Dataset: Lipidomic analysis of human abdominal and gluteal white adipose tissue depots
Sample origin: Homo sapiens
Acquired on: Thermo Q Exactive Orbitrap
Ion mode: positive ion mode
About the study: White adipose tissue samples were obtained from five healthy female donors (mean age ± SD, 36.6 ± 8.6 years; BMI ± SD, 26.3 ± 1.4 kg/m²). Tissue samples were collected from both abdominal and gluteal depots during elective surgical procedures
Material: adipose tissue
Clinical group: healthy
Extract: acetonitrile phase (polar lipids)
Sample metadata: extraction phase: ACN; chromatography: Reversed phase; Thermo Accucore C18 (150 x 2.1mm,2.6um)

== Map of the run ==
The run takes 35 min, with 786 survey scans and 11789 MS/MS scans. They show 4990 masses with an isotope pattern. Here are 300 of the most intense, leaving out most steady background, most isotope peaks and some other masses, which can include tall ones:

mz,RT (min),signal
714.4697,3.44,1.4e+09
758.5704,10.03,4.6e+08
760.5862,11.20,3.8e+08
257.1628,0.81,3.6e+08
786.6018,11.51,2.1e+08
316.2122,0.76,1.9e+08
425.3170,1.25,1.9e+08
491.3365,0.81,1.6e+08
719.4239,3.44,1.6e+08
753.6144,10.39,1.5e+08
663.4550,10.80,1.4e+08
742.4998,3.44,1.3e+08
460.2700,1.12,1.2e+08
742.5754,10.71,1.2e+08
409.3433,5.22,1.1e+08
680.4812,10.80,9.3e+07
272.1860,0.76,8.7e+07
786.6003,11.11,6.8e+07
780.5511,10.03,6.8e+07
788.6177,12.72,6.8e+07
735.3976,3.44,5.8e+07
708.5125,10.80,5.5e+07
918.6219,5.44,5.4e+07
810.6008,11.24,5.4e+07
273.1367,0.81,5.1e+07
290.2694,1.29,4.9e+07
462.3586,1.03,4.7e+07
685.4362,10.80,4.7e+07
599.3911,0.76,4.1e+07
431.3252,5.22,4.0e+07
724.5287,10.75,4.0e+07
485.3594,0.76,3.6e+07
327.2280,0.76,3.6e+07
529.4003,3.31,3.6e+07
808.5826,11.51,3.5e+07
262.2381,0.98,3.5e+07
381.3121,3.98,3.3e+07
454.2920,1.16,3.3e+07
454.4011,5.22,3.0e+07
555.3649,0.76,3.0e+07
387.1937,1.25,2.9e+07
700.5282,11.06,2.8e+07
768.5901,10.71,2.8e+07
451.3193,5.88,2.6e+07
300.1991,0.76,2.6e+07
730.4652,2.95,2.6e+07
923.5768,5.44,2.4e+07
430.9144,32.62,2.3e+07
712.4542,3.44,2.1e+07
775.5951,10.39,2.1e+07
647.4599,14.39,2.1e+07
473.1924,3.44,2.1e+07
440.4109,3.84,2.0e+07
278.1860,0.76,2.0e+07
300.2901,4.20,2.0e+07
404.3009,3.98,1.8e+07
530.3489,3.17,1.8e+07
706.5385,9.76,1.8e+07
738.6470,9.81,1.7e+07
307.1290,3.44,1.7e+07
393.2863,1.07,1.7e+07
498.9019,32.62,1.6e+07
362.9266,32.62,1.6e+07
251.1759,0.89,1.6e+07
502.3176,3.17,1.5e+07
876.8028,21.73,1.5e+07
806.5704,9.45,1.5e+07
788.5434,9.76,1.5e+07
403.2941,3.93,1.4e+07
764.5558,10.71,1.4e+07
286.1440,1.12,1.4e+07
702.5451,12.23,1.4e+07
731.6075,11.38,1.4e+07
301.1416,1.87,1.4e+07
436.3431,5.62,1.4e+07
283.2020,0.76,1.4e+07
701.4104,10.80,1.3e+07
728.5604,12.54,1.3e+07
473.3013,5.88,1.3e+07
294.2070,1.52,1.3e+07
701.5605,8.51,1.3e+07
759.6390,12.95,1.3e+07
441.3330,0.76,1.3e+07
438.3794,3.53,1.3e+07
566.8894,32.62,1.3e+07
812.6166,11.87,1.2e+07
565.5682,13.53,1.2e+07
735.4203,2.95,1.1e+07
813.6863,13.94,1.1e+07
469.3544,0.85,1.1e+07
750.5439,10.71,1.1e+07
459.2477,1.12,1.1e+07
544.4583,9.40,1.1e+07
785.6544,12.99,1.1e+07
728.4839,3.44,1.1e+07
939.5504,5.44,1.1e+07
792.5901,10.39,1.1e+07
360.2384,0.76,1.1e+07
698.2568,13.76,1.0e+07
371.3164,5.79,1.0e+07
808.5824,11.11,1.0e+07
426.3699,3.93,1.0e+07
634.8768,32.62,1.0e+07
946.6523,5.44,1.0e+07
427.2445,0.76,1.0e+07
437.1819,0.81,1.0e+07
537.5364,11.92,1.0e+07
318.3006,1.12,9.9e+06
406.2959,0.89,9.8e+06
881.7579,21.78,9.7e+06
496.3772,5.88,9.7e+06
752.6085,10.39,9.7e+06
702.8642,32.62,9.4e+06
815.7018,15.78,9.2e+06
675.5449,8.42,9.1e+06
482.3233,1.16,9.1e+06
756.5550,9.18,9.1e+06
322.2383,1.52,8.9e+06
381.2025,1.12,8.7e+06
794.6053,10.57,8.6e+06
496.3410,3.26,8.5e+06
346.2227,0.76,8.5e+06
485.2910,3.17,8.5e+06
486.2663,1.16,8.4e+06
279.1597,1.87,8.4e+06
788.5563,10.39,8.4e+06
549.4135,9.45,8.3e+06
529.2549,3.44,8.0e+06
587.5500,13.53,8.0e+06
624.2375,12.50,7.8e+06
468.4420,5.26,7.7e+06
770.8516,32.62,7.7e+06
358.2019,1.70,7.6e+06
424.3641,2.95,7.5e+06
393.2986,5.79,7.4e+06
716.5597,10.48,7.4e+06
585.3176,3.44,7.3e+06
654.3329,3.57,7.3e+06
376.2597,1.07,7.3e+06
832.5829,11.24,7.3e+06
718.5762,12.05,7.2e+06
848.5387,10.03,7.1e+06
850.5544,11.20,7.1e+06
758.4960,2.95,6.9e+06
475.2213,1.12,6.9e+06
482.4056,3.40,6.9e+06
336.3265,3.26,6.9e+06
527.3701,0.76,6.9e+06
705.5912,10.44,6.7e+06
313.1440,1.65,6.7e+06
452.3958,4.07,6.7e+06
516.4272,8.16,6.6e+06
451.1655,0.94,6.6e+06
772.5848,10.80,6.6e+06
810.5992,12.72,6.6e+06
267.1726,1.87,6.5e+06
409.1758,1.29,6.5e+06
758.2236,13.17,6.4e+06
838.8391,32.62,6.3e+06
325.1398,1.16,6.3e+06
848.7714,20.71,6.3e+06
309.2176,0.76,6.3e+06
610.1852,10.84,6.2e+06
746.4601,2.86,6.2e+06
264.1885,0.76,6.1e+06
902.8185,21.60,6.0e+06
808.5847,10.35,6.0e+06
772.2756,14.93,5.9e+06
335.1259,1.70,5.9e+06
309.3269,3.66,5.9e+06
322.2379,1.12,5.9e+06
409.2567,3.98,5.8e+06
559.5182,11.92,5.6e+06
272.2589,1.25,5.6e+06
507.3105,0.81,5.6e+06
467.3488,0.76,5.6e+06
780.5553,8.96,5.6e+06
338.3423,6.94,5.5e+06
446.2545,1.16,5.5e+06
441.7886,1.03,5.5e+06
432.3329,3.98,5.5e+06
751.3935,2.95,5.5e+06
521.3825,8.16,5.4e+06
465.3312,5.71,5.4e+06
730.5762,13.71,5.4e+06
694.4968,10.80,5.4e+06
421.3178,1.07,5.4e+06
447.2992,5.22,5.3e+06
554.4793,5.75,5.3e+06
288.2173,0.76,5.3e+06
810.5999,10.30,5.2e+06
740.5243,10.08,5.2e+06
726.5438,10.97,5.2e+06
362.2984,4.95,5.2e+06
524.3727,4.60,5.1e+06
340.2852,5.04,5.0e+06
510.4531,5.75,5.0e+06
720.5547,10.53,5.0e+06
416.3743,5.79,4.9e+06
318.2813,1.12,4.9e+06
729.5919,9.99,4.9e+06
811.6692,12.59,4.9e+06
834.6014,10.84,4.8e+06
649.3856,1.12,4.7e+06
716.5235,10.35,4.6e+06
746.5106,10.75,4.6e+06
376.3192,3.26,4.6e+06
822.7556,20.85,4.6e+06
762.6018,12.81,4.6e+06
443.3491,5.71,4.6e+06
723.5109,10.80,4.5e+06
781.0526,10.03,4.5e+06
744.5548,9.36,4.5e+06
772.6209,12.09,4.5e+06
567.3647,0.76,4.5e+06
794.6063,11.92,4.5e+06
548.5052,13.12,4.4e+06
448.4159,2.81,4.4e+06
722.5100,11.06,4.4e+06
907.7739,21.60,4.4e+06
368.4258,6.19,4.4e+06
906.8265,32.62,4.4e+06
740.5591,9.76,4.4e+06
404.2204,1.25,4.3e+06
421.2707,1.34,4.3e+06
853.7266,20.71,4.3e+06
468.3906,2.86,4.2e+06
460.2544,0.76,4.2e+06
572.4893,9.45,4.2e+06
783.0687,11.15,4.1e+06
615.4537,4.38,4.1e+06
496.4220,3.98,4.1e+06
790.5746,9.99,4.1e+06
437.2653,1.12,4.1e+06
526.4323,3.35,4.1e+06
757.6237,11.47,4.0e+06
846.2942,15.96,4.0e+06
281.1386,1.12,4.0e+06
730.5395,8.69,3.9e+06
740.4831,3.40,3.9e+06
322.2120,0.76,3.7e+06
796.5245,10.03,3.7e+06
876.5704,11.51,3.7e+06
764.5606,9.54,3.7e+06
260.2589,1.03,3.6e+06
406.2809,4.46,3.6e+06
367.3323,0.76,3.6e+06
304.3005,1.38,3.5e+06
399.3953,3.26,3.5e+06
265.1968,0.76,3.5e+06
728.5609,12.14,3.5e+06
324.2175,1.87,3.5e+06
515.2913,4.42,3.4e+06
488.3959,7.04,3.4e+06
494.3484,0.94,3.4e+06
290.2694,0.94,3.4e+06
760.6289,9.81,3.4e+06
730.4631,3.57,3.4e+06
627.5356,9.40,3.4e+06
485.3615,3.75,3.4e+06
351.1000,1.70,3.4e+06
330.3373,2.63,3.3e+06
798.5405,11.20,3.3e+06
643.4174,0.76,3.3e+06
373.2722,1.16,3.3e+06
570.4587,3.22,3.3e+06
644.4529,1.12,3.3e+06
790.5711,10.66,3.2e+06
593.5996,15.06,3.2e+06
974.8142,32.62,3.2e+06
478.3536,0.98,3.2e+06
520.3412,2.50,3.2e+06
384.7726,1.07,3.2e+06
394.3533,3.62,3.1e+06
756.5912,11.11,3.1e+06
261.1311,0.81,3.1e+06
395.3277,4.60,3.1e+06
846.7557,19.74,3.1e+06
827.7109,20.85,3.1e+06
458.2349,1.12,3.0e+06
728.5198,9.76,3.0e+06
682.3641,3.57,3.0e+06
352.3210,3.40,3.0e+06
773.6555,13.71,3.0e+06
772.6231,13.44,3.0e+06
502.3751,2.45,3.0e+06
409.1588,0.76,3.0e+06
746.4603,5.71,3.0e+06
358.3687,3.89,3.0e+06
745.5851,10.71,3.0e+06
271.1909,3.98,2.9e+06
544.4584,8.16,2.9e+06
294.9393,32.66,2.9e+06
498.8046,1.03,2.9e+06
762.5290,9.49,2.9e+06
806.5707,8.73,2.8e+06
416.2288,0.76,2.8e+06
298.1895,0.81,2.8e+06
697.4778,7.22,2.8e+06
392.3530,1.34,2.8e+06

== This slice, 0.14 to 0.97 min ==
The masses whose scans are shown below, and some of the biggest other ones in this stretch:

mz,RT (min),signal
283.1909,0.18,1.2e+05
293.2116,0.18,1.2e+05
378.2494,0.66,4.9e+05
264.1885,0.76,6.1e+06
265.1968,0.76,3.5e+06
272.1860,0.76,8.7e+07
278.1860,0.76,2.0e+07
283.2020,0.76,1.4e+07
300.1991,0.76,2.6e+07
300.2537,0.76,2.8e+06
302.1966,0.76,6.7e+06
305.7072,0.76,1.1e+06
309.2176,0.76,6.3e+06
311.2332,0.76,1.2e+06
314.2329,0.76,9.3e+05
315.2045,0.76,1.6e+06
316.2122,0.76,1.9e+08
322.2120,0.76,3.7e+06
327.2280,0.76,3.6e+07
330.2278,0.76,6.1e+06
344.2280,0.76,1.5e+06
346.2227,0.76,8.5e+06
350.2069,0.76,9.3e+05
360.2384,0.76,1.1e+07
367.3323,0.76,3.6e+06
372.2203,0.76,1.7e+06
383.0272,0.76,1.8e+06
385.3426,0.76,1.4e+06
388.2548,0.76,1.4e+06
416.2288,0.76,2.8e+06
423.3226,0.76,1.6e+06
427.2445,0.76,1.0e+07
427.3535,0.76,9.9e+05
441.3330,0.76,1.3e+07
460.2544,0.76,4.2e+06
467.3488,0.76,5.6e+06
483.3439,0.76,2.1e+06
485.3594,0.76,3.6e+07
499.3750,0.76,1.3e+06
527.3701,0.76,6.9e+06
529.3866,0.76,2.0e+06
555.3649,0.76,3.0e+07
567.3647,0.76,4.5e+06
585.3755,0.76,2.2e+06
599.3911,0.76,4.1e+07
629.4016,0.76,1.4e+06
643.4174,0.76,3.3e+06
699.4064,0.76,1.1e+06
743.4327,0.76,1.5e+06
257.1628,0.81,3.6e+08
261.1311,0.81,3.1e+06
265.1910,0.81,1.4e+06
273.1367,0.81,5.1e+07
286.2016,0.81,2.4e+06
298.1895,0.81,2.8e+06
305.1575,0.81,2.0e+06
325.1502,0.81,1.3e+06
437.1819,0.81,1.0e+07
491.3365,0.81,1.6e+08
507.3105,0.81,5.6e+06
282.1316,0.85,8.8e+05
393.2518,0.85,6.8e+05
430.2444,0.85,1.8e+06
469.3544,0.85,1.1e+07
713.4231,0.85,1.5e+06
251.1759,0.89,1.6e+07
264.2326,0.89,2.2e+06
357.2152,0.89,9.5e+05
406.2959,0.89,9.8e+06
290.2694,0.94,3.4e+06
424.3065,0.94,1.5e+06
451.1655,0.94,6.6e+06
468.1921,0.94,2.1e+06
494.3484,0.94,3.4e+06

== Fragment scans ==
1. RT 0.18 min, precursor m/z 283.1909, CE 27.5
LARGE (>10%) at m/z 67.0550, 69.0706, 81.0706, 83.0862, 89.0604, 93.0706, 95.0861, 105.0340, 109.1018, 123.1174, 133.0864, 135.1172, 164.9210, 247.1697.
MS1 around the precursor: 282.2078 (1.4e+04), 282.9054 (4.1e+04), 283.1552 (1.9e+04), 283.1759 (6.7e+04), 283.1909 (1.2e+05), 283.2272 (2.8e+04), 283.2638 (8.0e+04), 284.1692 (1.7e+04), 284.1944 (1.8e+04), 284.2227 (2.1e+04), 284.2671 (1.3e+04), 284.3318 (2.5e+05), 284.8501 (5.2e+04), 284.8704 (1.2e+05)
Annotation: Likely formula C16H26O4 ([M+H]+, ion C16H27O4+). Estimated probability 0.92.
Fragment ions: 247.1697 = C16H23O2+; 135.1172 = C10H15+; 123.1174 = C9H15+; 109.1018 = C8H13+; 105.0340 = C7H5O+; 95.0861 = C7H11+; 93.0706 = C7H9+; 83.0862 = C6H11+; 81.0706 = C6H9+; 69.0706 = C5H9+; 67.0550 = C5H7+

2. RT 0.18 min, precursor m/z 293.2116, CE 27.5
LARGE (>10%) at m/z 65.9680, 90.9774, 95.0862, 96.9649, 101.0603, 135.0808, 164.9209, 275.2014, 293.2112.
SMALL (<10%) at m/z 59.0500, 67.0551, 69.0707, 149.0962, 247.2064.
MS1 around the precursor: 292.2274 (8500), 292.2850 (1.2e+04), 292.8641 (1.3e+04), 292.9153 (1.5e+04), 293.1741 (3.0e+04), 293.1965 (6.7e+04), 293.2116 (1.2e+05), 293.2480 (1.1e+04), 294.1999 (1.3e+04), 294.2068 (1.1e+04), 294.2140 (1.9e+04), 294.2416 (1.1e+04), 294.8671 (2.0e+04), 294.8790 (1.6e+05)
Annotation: Ion formula C18H29O3+; adduct and structure open. Estimated probability 0.98.
Fragment ions: 293.2112 = C18H29O3+ precursor; 275.2014 = C18H27O2+; 247.2064 = C17H27O+; 149.0962 = C10H13O+; 135.0808 = C9H11O+; 101.0603 = C5H9O2+; 95.0862 = C7H11+; 69.0707 = C5H9+; 67.0551 = C5H7+; 59.0500 = C3H7O+

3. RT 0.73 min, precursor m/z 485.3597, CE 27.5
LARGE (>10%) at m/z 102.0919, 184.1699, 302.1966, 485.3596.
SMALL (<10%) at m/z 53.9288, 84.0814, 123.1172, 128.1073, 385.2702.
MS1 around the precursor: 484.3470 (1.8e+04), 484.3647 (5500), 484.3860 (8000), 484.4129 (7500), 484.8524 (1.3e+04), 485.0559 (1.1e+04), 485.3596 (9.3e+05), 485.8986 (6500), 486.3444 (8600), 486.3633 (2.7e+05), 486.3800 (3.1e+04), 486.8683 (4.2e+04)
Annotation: Ion formula C26H49N2O6+; adduct and structure open. Estimated probability 1.00. Class: Piperidines.
Fragment ions: 485.3596 = C26H49N2O6+ precursor; 385.2702 = C20H37N2O5+; 302.1966 = C15H28NO5+; 184.1699 = C11H22NO+; 128.1073 = C7H14NO+; 123.1172 = C9H15+; 102.0919 = C5H12NO+

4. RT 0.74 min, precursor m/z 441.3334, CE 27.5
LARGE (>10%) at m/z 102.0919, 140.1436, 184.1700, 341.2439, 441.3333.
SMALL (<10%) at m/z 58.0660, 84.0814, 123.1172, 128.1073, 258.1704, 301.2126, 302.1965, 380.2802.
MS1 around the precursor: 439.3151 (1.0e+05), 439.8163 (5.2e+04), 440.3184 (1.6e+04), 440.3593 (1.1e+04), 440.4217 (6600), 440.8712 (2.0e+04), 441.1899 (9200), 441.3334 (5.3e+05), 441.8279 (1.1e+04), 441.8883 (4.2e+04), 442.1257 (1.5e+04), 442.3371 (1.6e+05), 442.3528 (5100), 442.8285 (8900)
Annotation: Ion formula C24H45N2O5+; adduct and structure open. Estimated probability 0.99. Class: Piperidines.
Fragment ions: 441.3333 = C24H45N2O5+ precursor; 341.2439 = C18H33N2O4+; 258.1704 = C13H24NO4+; 184.1700 = C11H22NO+; 140.1436 = C9H18N+; 123.1172 = C9H15+; 102.0919 = C5H12NO+; 58.0660 = C3H8N+

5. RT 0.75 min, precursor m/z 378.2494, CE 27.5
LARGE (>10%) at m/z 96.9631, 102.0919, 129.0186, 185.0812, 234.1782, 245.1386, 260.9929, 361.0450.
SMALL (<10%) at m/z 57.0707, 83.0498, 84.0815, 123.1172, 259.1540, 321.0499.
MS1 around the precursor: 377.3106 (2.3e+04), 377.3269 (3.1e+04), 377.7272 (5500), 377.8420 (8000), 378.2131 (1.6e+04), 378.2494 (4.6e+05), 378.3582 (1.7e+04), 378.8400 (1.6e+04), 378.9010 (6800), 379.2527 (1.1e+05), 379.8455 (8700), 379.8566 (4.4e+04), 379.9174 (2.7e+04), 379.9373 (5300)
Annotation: Ion formula C18H36NO7+; adduct and structure open. Estimated probability 1.00. Class: Carboxylic acids and derivatives.
Fragment ions: 245.1386 = C12H21O5+; 185.0812 = C9H13O4+; 129.0186 = C5H5O4+; 123.1172 = C9H15+; 83.0498 = C5H7O+; 57.0707 = C4H9+

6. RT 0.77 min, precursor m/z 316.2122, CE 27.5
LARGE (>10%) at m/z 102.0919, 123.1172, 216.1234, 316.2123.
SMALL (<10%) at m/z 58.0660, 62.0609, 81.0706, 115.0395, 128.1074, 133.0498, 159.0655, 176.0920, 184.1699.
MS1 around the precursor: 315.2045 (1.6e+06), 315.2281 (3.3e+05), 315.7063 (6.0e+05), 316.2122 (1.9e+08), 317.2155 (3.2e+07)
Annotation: Likely formula C16H29NO5 ([M+H]+, ion C16H30NO5+). Estimated probability 0.89. Class: Fatty Acyls.
Possible structures for C16H29NO5 [M+H]+ (probability): COC(=O)CCC(=O)OCCN1C(C)(C)CC(O)CC1(C)C, p=11%; CC1(C)CC(OC(=O)CCCC(=O)O)CC(C)(C)N1CCO (in silico), p=3%; COC(=O)CCC(=O)OC1CC(C)(C)N(CCO)C(C)(C)C1 (in silico), p=3%; none of these, p=83%
Fragment ions: 316.2123 = C16H30NO5+ precursor; 216.1234 = C10H18NO4+; 176.0920 = C7H14NO4+; 123.1172 = C9H15+; 102.0919 = C5H12NO+; 62.0609 = C2H8NO+

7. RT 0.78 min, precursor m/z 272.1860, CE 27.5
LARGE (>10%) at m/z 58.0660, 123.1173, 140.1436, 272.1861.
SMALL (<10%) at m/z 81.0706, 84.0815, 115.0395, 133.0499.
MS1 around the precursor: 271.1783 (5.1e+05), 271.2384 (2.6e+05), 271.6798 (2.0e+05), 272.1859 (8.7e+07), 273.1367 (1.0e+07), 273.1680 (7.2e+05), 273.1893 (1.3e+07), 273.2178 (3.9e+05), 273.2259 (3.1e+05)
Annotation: Likely formula C14H25NO4 ([M+H]+, ion C14H26NO4+). Estimated probability 0.98.
Possible structures for C14H25NO4 [M+H]+ (probability): COC(=O)CCC(=O)OC1CC(C)(C)NC(C)(C)C1, p=25%; CC1(C)CC(OC(=O)CCCC(=O)O)CC(C)(C)N1, p=23%; CC(CC(=O)OC1CC(C)(C)NC(C)(C)C1)C(=O)O, p=4%; none of these, p=48%
Fragment ions: 272.1861 = C14H26NO4+ precursor; 140.1436 = C9H18N+; 123.1173 = C9H15+; 115.0395 = C5H7O3+; 84.0815 = C5H10N+; 81.0706 = C6H9+; 58.0660 = C3H8N+

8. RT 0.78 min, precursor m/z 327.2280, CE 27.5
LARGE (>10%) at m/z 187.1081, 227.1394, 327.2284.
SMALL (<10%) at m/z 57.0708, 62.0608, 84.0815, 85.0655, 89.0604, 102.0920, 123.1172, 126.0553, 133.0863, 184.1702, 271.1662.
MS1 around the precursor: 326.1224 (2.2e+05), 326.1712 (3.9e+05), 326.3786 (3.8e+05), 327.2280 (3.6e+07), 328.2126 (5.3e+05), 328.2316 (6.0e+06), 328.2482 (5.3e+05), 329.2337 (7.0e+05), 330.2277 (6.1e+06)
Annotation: Best ion formula, uncertain: C17H31N2O4+. Another ion of the same compound would help confirm this. Estimated probability 0.74.
Fragment ions: 327.2284 = C17H31N2O4+ precursor; 227.1394 = C11H19N2O3+; 187.1081 = C8H15N2O3+; 184.1702 = C11H22NO+; 126.0553 = C6H8NO2+; 123.1172 = C9H15+; 102.0920 = C5H12NO+; 57.0708 = C4H9+

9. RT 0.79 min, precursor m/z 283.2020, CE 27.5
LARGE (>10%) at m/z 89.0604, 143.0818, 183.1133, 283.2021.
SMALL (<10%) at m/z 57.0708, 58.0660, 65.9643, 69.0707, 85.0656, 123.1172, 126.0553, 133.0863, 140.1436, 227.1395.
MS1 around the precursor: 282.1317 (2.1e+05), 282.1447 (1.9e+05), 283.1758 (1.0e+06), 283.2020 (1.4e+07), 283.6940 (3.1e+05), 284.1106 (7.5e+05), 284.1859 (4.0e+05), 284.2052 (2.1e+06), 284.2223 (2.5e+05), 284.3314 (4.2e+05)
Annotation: Likely formula C15H26N2O3 ([M+H]+, ion C15H27N2O3+). Estimated probability 0.92.
Possible structures for C15H26N2O3 [M+H]+ (probability): CC1(C)CC(O)CC(C)(C)N1CCN1C(=O)CCC1=O (in silico), p=14%; none of these, p=86%
Fragment ions: 283.2021 = C15H27N2O3+ precursor; 227.1395 = C11H19N2O3+; 183.1133 = C9H15N2O2+; 143.0818 = C6H11N2O2+; 140.1436 = C9H18N+; 126.0553 = C6H8NO2+; 123.1172 = C9H15+; 58.0660 = C3H8N+

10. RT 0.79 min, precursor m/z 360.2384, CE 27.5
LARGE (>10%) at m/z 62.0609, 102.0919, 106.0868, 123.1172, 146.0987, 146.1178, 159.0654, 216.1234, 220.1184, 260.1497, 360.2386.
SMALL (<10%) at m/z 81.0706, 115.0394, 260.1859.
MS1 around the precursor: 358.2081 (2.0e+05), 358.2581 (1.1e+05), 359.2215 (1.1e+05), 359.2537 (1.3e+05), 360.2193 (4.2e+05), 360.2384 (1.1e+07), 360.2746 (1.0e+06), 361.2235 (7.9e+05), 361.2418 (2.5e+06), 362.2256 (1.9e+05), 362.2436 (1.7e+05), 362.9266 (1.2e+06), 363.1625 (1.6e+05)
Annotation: Likely formula C18H33NO6 ([M+H]+, ion C18H34NO6+). Estimated probability 0.97. Class: Fatty Acyls.
Possible structures for C18H33NO6 [M+H]+ (probability): COC(=O)CCC(=O)OCCOCCN1C(C)(C)CC(O)CC1(C)C (in silico), p=13%; COC(=O)CCC(=O)OC1CC(C)(C)N(OCC(C)(C)O)C(C)(C)C1, p=7%; none of these, p=80%
Fragment ions: 360.2386 = C18H34NO6+ precursor; 260.1859 = C13H26NO4+; 260.1497 = C12H22NO5+; 220.1184 = C9H18NO5+; 216.1234 = C10H18NO4+; 159.0654 = C7H11O4+; 146.1178 = C7H16NO2+; 123.1172 = C9H15+; 115.0394 = C5H7O3+; 106.0868 = C4H12NO2+; 102.0919 = C5H12NO+; 81.0706 = C6H9+; 62.0609 = C2H8NO+

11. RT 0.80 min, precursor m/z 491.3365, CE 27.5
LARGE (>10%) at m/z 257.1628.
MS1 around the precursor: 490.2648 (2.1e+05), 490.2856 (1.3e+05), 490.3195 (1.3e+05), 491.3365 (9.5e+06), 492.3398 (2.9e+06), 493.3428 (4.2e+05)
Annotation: Best ion formula, uncertain: C28H44N4NaO2+. Estimated probability 0.83.
Fragment ions: 257.1628 = C14H22N2NaO+

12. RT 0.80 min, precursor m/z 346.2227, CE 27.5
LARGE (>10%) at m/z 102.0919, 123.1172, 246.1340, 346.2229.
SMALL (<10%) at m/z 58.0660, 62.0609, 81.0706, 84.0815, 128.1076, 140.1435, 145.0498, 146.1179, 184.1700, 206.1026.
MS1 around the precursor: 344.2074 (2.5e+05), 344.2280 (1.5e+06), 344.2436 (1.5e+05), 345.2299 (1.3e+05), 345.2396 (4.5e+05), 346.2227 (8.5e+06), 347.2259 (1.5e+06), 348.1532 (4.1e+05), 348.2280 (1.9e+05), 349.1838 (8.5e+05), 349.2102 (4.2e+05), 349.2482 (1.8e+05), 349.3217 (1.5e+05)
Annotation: Likely formula C17H31NO6 ([M+H]+, ion C17H32NO6+). Estimated probability 0.97.
Possible structures for C17H31NO6 [M+H]+ (probability): CC1(C)CC(OC(=O)CCC(=O)OCCO)CC(C)(C)N1CCO (in silico), p=16%; CC1(C)CC(OCCOC(=O)CCC(=O)O)CC(C)(C)N1CCO (in silico), p=5%; none of these, p=79%
Fragment ions: 346.2229 = C17H32NO6+ precursor; 246.1340 = C11H20NO5+; 206.1026 = C8H16NO5+; 145.0498 = C6H9O4+; 123.1172 = C9H15+; 102.0919 = C5H12NO+; 62.0609 = C2H8NO+; 58.0660 = C3H8N+

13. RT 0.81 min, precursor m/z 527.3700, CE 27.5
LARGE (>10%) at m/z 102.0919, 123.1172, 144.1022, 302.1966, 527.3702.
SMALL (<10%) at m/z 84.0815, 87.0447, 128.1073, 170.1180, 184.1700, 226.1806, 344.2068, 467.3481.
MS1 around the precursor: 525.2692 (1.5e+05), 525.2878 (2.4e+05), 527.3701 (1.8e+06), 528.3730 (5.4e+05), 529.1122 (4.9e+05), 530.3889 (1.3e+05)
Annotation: Likely formula C28H50N2O7 ([M+H]+, ion C28H51N2O7+). Estimated probability 0.91.
Possible structures for C28H50N2O7 [M+H]+ (probability): CC(=O)OCCN1C(C)(C)CC(OC(=O)CCC(=O)OC2CC(C)(C)N(CCO)C(C)(C)C2)CC1(C)C (in silico), p=13%; none of these, p=87%
Fragment ions: 527.3702 = C28H51N2O7+ precursor; 302.1966 = C15H28NO5+; 226.1806 = C13H24NO2+; 184.1700 = C11H22NO+; 144.1022 = C7H14NO2+; 123.1172 = C9H15+; 102.0919 = C5H12NO+; 87.0447 = C4H7O2+

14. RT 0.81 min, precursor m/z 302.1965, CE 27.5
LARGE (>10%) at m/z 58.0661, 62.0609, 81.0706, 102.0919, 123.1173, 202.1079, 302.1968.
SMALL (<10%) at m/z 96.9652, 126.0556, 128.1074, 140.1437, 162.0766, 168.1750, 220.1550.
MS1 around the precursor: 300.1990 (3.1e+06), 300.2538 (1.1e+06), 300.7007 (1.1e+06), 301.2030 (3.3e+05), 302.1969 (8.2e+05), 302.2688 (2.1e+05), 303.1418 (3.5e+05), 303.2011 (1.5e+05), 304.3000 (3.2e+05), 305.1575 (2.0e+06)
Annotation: Appears at about the same time as scan 13, which has this ion among its fragments, so it may be a piece broken off in the ion source. Without that clue: Likely formula C15H27NO5 ([M+H]+, ion C15H28NO5+). Estimated probability 0.93.
Possible structures for C15H27NO5 [M+H]+ (probability): CC1(C)CC(OC(=O)CCC(=O)OCCO)CC(C)(C)N1, p=45%; CC1(C)CC(OCCOC(=O)CCC(=O)O)CC(C)(C)N1 (in silico), p=3%; none of these, p=52%
Fragment ions: 302.1968 = C15H28NO5+ precursor; 220.1550 = C10H22NO4+; 202.1079 = C9H16NO4+; 168.1750 = C11H22N+; 162.0766 = C6H12NO4+; 140.1437 = C9H18N+; 128.1074 = C7H14NO+; 126.0556 = C6H8NO2+; 123.1173 = C9H15+; 102.0919 = C5H12NO+; 81.0706 = C6H9+; 62.0609 = C2H8NO+; 58.0661 = C3H8N+

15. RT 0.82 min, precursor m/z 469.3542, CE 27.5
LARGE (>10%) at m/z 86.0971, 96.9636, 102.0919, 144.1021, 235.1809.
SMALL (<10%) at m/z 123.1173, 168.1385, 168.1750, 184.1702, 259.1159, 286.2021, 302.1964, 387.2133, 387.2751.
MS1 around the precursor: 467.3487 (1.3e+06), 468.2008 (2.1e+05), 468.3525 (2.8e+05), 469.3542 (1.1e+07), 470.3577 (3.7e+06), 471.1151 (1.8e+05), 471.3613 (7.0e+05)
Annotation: Best ion formula, uncertain: C28H45N4O2+. Estimated probability 0.87. Class: Benzene and substituted derivatives.
Fragment ions: 235.1809 = C14H23N2O+; 184.1702 = C11H22NO+; 168.1750 = C11H22N+; 144.1021 = C7H14NO2+; 123.1173 = C9H15+; 102.0919 = C5H12NO+; 86.0971 = C5H12N+

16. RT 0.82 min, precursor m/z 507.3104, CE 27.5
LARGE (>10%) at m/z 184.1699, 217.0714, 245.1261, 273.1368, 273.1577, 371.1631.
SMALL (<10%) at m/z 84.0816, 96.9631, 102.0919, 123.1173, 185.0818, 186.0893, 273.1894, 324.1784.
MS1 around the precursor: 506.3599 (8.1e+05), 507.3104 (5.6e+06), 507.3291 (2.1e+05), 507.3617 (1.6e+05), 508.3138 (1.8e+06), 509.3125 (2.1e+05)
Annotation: Elutes with scan 15, and together they fit one molecule, C28H44N4O2, as [M+H]+ there and [M+K]+ here. So this ion is probably C28H44KN4O2+.
Fragment ions: 186.0893 = C7H17KNO2+; 184.1699 = C11H22NO+; 123.1173 = C9H15+; 102.0919 = C5H12NO+; 84.0816 = C5H10N+

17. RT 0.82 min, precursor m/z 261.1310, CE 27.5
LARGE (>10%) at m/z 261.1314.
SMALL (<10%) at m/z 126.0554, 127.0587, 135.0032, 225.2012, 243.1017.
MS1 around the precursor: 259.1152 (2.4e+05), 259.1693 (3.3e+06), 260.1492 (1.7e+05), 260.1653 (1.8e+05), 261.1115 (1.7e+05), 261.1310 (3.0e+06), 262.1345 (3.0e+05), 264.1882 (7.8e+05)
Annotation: Best ion formula, uncertain: C10H22NaO6+. This scan alone may not settle the call.

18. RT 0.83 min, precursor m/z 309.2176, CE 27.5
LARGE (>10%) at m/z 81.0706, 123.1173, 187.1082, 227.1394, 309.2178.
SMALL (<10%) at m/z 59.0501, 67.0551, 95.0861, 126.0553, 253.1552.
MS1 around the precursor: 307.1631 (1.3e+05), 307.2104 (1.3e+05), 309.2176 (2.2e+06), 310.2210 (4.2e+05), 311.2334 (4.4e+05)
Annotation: Best ion formula, uncertain: C17H29N2O3+. Another ion of the same compound would help confirm this. Estimated probability 0.82.
Fragment ions: 309.2178 = C17H29N2O3+ precursor; 253.1552 = C13H21N2O3+; 227.1394 = C11H19N2O3+; 187.1082 = C8H15N2O3+; 123.1173 = C9H15+; 81.0706 = C6H9+

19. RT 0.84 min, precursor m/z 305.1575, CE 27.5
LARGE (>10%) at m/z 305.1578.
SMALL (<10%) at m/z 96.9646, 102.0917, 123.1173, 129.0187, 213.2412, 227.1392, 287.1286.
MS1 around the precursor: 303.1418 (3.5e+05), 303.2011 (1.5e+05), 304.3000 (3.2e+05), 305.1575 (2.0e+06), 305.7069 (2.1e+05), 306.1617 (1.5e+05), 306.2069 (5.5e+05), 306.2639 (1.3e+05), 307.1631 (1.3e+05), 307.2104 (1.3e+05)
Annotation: Ion formula C12H26NaO7+; adduct and structure open. This scan alone may not settle the call.

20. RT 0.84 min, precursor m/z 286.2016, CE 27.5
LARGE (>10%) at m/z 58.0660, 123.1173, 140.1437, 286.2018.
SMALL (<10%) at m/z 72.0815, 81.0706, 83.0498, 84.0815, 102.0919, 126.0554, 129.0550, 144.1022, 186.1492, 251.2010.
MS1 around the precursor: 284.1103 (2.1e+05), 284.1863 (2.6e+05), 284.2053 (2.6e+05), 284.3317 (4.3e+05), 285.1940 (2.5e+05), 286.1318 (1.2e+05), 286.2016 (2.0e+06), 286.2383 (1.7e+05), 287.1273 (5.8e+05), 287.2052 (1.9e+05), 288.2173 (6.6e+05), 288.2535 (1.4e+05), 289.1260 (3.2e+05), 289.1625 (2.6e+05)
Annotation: Ion formula C15H28NO4+; adduct and structure open. Estimated probability 1.00.
Fragment ions: 286.2018 = C15H28NO4+ precursor; 186.1492 = C10H20NO2+; 144.1022 = C7H14NO2+; 140.1437 = C9H18N+; 129.0550 = C6H9O3+; 126.0554 = C6H8NO2+; 123.1173 = C9H15+; 102.0919 = C5H12NO+; 84.0815 = C5H10N+; 81.0706 = C6H9+; 58.0660 = C3H8N+

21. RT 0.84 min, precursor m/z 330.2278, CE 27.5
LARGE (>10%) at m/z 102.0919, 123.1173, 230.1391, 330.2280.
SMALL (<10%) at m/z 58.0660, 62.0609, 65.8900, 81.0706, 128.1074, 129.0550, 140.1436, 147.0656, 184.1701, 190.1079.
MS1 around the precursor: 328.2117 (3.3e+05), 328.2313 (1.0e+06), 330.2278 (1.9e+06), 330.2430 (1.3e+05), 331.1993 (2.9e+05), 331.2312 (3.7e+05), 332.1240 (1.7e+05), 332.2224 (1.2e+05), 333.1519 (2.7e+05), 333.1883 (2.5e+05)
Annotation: Likely formula C17H31NO5 ([M+H]+, ion C17H32NO5+). Estimated probability 0.86.
Possible structures for C17H31NO5 [M+H]+ (probability): CCOC(=O)CCC(=O)OC1CC(C)(C)N(CCO)C(C)(C)C1 (in silico), p=20%; CCOC(=O)CCC(=O)OC(C)N1C(C)(C)CC(O)CC1(C)C, p=3%; none of these, p=77%
Fragment ions: 330.2280 = C17H32NO5+ precursor; 230.1391 = C11H20NO4+; 190.1079 = C8H16NO4+; 140.1436 = C9H18N+; 128.1074 = C7H14NO+; 123.1173 = C9H15+; 102.0919 = C5H12NO+; 62.0609 = C2H8NO+; 58.0660 = C3H8N+

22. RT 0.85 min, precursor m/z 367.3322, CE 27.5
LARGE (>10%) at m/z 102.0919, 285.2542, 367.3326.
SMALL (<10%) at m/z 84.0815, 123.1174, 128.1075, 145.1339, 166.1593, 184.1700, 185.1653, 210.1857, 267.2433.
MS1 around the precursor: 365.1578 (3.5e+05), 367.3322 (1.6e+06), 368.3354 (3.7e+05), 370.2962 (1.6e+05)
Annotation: Best ion formula, uncertain: C22H43N2O2+. Estimated probability 0.76.
Fragment ions: 367.3326 = C22H43N2O2+ precursor; 285.2542 = C16H33N2O2+; 185.1653 = C10H21N2O+; 184.1700 = C11H22NO+; 166.1593 = C11H20N+; 145.1339 = C7H17N2O+; 102.0919 = C5H12NO+

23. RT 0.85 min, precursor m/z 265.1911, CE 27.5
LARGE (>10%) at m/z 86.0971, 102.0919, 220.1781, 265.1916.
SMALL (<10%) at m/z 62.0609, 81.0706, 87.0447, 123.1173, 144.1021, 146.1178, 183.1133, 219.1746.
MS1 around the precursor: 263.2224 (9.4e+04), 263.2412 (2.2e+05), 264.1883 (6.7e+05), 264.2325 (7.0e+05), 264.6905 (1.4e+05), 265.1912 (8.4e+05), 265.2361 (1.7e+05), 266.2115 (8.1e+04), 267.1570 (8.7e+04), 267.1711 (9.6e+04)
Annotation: Best ion formula, uncertain: C15H25N2O2+. Another ion of the same compound would help confirm this. Estimated probability 0.77.
Fragment ions: 265.1916 = C15H25N2O2+ precursor; 183.1133 = C9H15N2O2+; 123.1173 = C9H15+; 102.0919 = C5H12NO+; 86.0971 = C5H12N+

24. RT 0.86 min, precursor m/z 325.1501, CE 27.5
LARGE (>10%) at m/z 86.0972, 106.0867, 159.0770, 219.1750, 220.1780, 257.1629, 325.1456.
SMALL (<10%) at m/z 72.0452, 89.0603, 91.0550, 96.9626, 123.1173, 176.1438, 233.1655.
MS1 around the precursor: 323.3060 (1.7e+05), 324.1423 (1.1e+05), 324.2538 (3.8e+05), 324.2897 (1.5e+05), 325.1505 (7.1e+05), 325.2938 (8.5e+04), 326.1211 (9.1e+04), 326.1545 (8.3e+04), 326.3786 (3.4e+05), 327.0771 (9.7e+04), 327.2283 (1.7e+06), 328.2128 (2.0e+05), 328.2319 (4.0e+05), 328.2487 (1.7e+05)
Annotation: Low-mass fragments fit 159.0770 C6H11N2O3+, 123.1173 C9H15+, 106.0867 C4H12NO2+, 91.0550 C7H7+, 86.0972 C5H12N+, 72.0452 C3H6NO+. No confident formula. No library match.

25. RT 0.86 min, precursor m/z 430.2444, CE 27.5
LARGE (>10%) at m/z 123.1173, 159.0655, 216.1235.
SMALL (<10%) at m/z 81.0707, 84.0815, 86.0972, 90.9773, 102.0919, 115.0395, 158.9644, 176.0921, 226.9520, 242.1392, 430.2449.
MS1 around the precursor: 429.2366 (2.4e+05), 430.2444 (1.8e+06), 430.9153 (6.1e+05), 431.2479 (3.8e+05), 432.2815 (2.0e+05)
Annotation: Ion formula C21H36NO8+; adduct and structure open. Estimated probability 0.99.
Fragment ions: 430.2449 = C21H36NO8+ precursor; 242.1392 = C12H20NO4+; 216.1235 = C10H18NO4+; 176.0921 = C7H14NO4+; 159.0655 = C7H11O4+; 123.1173 = C9H15+; 115.0395 = C5H7O3+; 86.0972 = C5H12N+

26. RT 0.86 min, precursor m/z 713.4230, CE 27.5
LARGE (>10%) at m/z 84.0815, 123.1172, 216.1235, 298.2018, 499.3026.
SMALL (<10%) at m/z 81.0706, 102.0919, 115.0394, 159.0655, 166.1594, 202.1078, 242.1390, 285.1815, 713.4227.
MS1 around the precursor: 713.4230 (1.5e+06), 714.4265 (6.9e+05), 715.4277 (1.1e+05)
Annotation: Best ion formula, uncertain: C36H61N2O12+. Estimated probability 0.67.
Fragment ions: 713.4227 = C36H61N2O12+ precursor; 499.3026 = C25H43N2O8+; 298.2018 = C16H28NO4+; 285.1815 = C14H25N2O4+; 242.1390 = C12H20NO4+; 216.1235 = C10H18NO4+; 202.1078 = C9H16NO4+; 166.1594 = C11H20N+; 159.0655 = C7H11O4+; 123.1172 = C9H15+; 84.0815 = C5H10N+; 81.0706 = C6H9+

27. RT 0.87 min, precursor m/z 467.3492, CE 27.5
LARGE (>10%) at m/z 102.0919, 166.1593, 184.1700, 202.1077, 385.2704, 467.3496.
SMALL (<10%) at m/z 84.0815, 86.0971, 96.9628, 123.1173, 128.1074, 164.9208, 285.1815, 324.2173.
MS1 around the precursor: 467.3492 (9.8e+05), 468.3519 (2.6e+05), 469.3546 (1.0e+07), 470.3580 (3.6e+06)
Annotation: Best ion formula, uncertain: C26H47N2O5+. Another ion of the same compound would help confirm this. Estimated probability 0.71.
Fragment ions: 467.3496 = C26H47N2O5+ precursor; 385.2704 = C20H37N2O5+; 324.2173 = C18H30NO4+; 202.1077 = C9H16NO4+; 184.1700 = C11H22NO+; 166.1593 = C11H20N+; 123.1173 = C9H15+; 102.0919 = C5H12NO+; 86.0971 = C5H12N+; 84.0815 = C5H10N+

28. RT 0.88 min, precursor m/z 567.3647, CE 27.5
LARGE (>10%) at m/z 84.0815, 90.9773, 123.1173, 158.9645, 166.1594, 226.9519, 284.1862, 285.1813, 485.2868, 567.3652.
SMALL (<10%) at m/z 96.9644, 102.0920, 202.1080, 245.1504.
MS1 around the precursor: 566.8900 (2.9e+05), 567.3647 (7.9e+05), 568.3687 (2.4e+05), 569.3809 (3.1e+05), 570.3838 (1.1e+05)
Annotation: The ion at 284.1862 would be the monomer if this is a proton-bound dimer. Low-mass fragments fit 166.1594 C11H20N+, 123.1173 C9H15+, 102.0920 C5H12NO+, 84.0815 C5H10N+. Commonly read as 84.0815 (lysine or pipecolate immonium), though other structures fit. No confident formula. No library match.

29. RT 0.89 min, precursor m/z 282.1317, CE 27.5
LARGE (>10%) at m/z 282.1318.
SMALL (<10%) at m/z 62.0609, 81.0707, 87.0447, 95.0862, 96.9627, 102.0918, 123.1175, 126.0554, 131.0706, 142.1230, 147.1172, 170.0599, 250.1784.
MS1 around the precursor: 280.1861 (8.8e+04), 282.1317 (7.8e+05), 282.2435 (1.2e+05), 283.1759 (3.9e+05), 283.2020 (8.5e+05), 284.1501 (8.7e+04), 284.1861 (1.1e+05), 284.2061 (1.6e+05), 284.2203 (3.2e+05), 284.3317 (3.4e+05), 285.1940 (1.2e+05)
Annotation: Low-mass fragments fit 142.1230 C8H16NO+, 131.0706 C6H11O3+, 126.0554 C6H8NO2+, 123.1175 C9H15+, 102.0918 C5H12NO+, 95.0862 C7H11+, 87.0447 C4H7O2+, 81.0707 C6H9+. No confident formula. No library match.

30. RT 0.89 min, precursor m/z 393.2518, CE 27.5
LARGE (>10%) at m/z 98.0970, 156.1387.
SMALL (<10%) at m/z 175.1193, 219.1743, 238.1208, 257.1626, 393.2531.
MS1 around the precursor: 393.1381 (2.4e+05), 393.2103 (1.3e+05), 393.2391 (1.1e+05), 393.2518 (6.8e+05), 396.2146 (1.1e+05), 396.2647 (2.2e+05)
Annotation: Low-mass fragments fit 156.1387 C9H18NO+, 98.0970 C6H12N+. No confident formula. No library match.

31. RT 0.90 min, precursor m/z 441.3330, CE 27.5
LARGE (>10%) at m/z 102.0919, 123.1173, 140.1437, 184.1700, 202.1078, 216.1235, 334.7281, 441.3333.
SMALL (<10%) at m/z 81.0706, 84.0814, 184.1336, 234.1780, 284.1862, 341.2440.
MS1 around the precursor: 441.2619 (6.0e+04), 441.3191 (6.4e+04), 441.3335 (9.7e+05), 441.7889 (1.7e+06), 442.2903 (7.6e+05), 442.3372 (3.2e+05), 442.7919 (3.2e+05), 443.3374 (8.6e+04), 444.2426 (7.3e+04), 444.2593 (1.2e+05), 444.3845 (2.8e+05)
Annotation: Best ion formula, uncertain: C24H45N2O5+. Estimated probability 0.52. The spectrum may be mixed.
Fragment ions: 441.3333 = C24H45N2O5+ precursor; 341.2440 = C18H33N2O4+; 284.1862 = C15H26NO4+; 216.1235 = C10H18NO4+; 202.1078 = C9H16NO4+; 184.1700 = C11H22NO+; 184.1336 = C10H18NO2+; 140.1437 = C9H18N+; 123.1173 = C9H15+; 102.0919 = C5H12NO+; 84.0814 = C5H10N+; 81.0706 = C6H9+

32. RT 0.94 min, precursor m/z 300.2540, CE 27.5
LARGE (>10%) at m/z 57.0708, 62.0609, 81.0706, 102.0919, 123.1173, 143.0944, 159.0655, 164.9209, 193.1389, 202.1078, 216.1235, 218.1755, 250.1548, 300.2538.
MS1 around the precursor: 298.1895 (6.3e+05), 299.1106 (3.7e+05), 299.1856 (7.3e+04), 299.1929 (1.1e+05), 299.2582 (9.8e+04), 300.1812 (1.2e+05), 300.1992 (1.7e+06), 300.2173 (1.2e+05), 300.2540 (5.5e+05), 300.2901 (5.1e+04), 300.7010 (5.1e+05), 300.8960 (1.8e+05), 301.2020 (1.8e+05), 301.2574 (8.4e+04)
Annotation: Best ion formula, uncertain: C17H34NO3+. This spectrum alone may not be enough to confirm it. Estimated probability 0.76. The spectrum may be mixed.
Fragment ions: 300.2538 = C17H34NO3+ precursor; 218.1755 = C11H24NO3+; 123.1173 = C9H15+; 81.0706 = C6H9+; 57.0708 = C4H9+

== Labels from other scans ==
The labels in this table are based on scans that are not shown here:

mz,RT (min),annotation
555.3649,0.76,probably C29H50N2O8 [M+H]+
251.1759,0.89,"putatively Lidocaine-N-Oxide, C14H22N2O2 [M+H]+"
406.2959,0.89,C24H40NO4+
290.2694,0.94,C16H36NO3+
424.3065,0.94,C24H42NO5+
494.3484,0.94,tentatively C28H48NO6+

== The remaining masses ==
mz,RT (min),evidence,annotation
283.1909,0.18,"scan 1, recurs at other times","probably C16H26O4 [M+H]+ (perhaps background, or a peak's tail)"
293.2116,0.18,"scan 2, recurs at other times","C18H29O3+ (perhaps background, or a peak's tail)"
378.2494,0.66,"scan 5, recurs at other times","C18H36NO7+ (perhaps background, or a peak's tail)"
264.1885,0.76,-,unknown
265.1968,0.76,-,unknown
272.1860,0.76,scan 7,probably C14H25NO4 [M+H]+
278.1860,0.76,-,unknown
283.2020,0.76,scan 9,probably C15H26N2O3 [M+H]+
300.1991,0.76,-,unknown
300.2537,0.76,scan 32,tentatively C17H34NO3+ (the spectrum may be mixed)
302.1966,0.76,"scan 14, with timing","C15H28NO5+, probably an in-source fragment of the molecule that gives 527.3701 (C28H50N2O7)"
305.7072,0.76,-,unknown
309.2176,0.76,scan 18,tentatively C17H29N2O3+
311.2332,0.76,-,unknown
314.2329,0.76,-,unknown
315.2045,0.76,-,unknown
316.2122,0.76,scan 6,probably C16H29NO5 [M+H]+
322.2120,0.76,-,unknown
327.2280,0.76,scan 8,tentatively C17H31N2O4+
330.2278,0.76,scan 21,probably C17H31NO5 [M+H]+
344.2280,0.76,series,"probably an ethoxylated polymer, in a series with steps of C2H4O"
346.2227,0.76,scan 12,probably C17H31NO6 [M+H]+
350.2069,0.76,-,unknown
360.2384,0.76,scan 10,probably C18H33NO6 [M+H]+
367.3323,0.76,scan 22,tentatively C22H43N2O2+
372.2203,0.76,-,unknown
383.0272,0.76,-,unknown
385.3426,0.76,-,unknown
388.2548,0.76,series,"probably an ethoxylated polymer, in a series with steps of C2H4O"
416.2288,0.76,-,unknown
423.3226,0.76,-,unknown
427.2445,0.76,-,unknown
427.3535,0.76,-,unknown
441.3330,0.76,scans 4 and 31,C24H45N2O5+
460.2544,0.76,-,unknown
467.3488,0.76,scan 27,tentatively C26H47N2O5+
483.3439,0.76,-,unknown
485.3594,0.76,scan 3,C26H49N2O6+
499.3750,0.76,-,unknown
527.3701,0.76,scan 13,probably C28H50N2O7 [M+H]+
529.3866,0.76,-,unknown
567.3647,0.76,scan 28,unknown
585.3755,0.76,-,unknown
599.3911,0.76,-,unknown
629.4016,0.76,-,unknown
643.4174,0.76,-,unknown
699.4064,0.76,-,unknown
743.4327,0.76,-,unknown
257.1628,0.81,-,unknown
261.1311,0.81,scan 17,tentatively C10H22NaO6+
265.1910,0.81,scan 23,tentatively C15H25N2O2+
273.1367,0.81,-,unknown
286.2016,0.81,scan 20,C15H28NO4+
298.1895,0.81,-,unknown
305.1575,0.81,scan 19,probably C12H26NaO7+
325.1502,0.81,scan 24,unknown
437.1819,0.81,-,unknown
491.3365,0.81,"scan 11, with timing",probably [M+Na]+ of the molecule that gives 469.3544 (tentatively C28H44N4O2)
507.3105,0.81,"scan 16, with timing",probably [M+K]+ of the molecule that gives 469.3544 (tentatively C28H44N4O2)
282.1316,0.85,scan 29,unknown
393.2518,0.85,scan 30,unknown
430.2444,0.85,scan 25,C21H36NO8+
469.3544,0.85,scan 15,"tentatively C28H45N4O2+, which with 491.3365 and 507.3105 fits [M+H]+ of C28H44N4O2"
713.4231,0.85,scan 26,tentatively C36H61N2O12+
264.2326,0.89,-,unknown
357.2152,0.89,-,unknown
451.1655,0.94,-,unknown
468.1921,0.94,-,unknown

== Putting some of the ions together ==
- At 0.76 min, 2 masses probably come from one molecule, C28H50N2O7: 527.3701 [M+H]+ and 302.1966 fragment.
- At 0.85 min, 3 masses probably come from one molecule, C28H44N4O2: 469.3544 [M+H]+, 491.3365 [M+Na]+ and 507.3105 [M+K]+.